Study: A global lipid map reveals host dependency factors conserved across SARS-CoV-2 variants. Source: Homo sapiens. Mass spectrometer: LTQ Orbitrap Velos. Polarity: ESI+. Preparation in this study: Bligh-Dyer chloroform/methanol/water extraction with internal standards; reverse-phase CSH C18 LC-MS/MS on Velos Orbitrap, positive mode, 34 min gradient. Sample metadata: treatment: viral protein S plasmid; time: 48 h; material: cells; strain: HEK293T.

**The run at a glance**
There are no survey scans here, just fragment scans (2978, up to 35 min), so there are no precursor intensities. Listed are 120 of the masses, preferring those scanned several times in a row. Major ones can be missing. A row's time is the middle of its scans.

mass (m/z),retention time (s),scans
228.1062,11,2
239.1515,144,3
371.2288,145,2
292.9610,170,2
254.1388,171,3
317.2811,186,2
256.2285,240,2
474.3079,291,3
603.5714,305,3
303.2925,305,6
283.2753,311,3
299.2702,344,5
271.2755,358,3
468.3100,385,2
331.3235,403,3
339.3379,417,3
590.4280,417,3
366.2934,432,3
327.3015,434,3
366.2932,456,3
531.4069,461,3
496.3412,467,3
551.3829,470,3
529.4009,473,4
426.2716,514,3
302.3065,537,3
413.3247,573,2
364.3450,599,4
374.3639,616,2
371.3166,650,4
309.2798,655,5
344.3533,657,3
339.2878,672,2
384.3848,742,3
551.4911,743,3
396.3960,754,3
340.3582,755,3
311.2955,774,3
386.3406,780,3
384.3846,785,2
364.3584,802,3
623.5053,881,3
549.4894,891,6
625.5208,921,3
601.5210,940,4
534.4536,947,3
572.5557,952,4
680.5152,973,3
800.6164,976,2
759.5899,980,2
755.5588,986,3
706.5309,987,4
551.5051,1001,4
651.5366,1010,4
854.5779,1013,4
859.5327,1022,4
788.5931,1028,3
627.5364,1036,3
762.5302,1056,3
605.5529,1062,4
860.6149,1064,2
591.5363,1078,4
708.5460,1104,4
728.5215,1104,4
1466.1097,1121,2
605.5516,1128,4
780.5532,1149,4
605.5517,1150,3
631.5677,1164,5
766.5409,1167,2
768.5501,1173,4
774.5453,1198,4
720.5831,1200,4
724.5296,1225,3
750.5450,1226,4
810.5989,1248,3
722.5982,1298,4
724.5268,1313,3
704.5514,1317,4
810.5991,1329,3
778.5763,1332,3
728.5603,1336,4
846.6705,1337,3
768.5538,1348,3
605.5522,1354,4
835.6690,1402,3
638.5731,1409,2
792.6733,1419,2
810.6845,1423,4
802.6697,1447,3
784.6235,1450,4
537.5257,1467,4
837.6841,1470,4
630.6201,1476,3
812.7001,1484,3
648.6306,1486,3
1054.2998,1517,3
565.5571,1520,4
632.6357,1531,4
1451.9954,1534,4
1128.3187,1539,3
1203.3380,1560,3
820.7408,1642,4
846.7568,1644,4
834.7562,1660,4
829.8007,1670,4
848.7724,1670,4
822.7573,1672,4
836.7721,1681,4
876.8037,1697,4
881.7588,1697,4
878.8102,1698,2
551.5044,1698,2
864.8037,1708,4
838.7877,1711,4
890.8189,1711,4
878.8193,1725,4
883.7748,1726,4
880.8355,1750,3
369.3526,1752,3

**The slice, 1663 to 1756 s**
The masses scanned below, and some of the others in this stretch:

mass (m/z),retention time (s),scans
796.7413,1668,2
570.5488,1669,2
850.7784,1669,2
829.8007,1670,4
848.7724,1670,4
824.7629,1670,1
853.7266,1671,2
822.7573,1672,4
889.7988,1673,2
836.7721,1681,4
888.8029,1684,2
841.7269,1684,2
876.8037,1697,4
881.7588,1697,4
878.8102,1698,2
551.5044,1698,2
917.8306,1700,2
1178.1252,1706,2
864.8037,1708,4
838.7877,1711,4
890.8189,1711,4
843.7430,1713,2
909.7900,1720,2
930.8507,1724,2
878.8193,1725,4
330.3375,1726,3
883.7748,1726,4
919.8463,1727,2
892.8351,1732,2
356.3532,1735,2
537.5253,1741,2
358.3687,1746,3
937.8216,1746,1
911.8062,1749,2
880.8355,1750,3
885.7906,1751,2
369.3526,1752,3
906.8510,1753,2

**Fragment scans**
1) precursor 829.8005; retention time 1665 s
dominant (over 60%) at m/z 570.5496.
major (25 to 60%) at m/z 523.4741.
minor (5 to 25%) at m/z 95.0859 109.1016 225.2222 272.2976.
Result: Fragments with one fitting formula: 109.1016 C8H13+, 95.0859 C7H11+.

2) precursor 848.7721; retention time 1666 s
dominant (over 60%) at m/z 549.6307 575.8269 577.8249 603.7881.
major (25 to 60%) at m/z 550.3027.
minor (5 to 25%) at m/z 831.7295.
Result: Best ion formula, uncertain: C53H102NO6+. This scan alone may not settle the call. Some main peaks are unassigned, so the spectrum may be mixed.

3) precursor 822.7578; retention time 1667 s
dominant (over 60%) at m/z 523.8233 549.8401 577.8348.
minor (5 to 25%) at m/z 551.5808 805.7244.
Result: Composition C51H100NO6+; not identified further. This scan alone may not settle the call. Some main peaks are unassigned, so the spectrum may be mixed.

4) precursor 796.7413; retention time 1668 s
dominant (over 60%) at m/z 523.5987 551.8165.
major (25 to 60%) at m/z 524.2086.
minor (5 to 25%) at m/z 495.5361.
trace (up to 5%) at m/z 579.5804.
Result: Best ion formula, uncertain: C49H98NO6+. Some main peaks are unassigned, so the spectrum may be mixed.

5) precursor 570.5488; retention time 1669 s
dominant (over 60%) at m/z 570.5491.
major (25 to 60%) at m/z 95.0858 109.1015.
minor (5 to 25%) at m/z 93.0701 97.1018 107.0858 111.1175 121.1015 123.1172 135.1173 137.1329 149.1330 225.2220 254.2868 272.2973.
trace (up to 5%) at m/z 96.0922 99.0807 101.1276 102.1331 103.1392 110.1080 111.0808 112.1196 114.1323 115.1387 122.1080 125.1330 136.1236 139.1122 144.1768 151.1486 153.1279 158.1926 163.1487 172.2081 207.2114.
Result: Fragments with one fitting formula: 163.1487 C12H19+, 153.1279 C10H17O+, 151.1486 C11H19+, 149.1330 C11H17+, 137.1329 C10H17+, 135.1173 C10H15+, 125.1330 C9H17+, 123.1172 C9H15+, 121.1015 C9H13+, 111.1175 C8H15+, 109.1015 C8H13+, 107.0858 C8H11+, 97.1018 C7H13+, 95.0858 C7H11+, 93.0701 C7H9+. Candidate ion formulas, none certain: C35H72NO4+ 0.25.

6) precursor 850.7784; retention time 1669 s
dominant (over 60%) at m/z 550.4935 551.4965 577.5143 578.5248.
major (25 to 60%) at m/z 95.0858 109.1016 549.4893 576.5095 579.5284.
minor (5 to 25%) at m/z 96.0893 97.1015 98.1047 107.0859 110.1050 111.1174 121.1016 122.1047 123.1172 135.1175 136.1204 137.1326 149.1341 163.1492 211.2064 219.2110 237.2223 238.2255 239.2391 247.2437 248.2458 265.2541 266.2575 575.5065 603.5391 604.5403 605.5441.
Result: Best ion formula, uncertain: C53H102NO6+. What was isolated is the M+2 isotope of that ion.

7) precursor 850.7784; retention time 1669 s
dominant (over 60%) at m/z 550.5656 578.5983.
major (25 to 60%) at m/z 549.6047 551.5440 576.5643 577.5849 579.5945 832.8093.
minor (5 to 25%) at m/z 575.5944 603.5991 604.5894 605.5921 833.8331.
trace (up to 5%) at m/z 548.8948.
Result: Best ion formula, uncertain: C53H102NO6+. What was isolated is the M+2 isotope of that ion.

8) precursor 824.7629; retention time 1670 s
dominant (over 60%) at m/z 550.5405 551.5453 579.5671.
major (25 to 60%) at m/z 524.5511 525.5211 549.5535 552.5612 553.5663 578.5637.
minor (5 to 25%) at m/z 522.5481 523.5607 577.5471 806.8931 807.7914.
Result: Best ion formula, uncertain: C51H100NO6+. What was isolated is the M+2 isotope of that ion.

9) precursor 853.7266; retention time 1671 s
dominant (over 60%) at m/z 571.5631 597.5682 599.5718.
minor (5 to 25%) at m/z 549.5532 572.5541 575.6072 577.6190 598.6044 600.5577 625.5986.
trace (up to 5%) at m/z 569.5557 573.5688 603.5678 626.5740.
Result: Composition C53H98NaO6+; not identified further. This scan alone may not settle the call.

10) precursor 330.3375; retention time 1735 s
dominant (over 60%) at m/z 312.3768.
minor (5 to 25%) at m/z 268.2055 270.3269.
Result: Best ion formula, uncertain: C20H44NO2+. Some main peaks are unassigned, so the spectrum may be mixed.

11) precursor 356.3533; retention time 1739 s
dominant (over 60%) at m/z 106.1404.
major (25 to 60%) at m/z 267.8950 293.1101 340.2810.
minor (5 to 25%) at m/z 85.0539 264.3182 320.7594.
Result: Composition C22H46NO2+; not identified further.

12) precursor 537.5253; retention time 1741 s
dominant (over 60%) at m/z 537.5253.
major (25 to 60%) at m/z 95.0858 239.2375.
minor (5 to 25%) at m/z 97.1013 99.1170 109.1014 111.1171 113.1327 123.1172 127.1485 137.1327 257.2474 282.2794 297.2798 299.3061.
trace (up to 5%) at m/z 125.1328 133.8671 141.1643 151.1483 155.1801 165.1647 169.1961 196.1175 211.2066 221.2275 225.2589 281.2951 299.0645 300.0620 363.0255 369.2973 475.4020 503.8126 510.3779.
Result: Candidate ion formulas, none certain: C35H69O3+ 0.75. Top candidate: [M+H]+ of C35H68O3. Assuming C35H69O3+: peaks explained: 297.2798 C19H37O2+, 257.2474 C16H33O2+, 239.2375 C16H31O+, 225.2589 C16H33+, 221.2275 C16H29+, 211.2066 C14H27O+, 169.1961 C12H25+, 165.1647 C12H21+, 155.1801 C11H23+, 151.1483 C11H19+, 141.1643 C10H21+, 137.1327 C10H17+, 127.1485 C9H19+, 125.1328 C9H17+, 123.1172 C9H15+, 113.1327 C8H17+, 111.1171 C8H15+, 109.1014 C8H13+, 99.1170 C7H15+, 97.1013 C7H13+, 95.0858 C7H11+.

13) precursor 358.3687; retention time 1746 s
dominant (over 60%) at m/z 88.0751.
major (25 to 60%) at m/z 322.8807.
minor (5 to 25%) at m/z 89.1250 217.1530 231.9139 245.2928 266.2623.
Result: Best ion formula, uncertain: C22H48NO2+.
Peak assignments: 88.0751 C4H10NO+

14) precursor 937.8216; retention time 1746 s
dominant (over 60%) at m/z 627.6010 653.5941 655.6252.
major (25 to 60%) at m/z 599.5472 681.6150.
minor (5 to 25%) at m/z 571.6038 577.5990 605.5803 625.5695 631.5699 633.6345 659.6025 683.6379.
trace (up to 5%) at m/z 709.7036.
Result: Composition C59H110NaO6+; not identified further. This scan alone may not settle the call.

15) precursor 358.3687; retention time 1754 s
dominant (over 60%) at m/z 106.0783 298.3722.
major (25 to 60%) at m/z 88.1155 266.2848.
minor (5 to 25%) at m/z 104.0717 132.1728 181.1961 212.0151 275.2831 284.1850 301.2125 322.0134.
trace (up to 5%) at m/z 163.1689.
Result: Composition C22H48NO2+; not identified further. Some main peaks are unassigned, so the spectrum may be mixed.

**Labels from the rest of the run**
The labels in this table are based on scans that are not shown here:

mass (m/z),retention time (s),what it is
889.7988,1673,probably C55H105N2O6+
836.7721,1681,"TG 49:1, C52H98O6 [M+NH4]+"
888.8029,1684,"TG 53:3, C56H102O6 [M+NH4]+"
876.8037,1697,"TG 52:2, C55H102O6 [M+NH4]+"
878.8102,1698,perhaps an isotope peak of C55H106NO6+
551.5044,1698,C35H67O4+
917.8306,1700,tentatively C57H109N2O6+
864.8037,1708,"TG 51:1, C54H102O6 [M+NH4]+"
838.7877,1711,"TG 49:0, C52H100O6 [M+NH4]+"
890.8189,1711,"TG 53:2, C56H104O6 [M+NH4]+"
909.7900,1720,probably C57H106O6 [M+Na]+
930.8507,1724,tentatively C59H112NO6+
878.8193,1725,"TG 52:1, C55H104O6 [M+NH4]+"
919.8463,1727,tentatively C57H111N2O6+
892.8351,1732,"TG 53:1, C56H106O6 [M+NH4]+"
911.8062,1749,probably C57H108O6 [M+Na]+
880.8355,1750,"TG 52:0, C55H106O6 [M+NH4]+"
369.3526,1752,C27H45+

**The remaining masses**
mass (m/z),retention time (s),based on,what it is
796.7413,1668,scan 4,tentatively C49H98NO6+ (the spectrum may be mixed)
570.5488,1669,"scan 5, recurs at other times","not assigned (perhaps background, or a peak's tail)"
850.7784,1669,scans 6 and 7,perhaps an isotope peak of C53H102NO6+
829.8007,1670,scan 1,not assigned
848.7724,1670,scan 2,tentatively C53H102NO6+ (the spectrum may be mixed)
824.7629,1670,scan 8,perhaps an isotope peak of C51H100NO6+
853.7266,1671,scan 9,probably C53H98NaO6+
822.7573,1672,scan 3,probably C51H100NO6+ (the spectrum may be mixed)
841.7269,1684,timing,probably [M+Na]+ of the molecule that gives 836.7721 (TG 49:1)
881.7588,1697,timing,probably [M+Na]+ of the molecule that gives 876.8037 (TG 52:2)
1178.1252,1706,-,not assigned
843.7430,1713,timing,probably [M+Na]+ of the molecule that gives 838.7877 (TG 49:0)
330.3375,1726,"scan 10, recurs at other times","tentatively C20H44NO2+ (the spectrum may be mixed) (perhaps background, or a peak's tail)"
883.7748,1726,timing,probably [M+Na]+ of the molecule that gives 878.8193 (TG 52:1)
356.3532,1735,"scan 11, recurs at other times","probably C22H46NO2+ (perhaps background, or a peak's tail)"
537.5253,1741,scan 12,not assigned
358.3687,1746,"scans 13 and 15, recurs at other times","tentatively C22H48NO2+ (perhaps background, or a peak's tail)"
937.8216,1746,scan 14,probably C59H110NaO6+
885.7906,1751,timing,probably [M+Na]+ of the molecule that gives 880.8355 (TG 52:0)
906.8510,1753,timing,probably [M+NH4]+ of the molecule that gives 911.8062 (C57H108O6)

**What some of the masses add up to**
- At 1681 s, 2 masses probably come from one molecule, TG 49:1 (C52H98O6): 836.7721 [M+NH4]+ and 841.7269 [M+Na]+.
- At 1697 s, 2 masses probably come from one molecule, TG 52:2 (C55H102O6): 876.8037 [M+NH4]+ and 881.7588 [M+Na]+.
- At 1711 s, 2 masses probably come from one molecule, TG 49:0 (C52H100O6): 838.7877 [M+NH4]+ and 843.7430 [M+Na]+.
- At 1725 s, 2 masses probably come from one molecule, TG 52:1 (C55H104O6): 878.8193 [M+NH4]+ and 883.7748 [M+Na]+.
- At 1749 s, 2 masses probably come from one molecule, C57H108O6: 911.8062 [M+Na]+ and 906.8510 [M+NH4]+.
- At 1750 s, 2 masses probably come from one molecule, TG 52:0 (C55H106O6): 880.8355 [M+NH4]+ and 885.7906 [M+Na]+.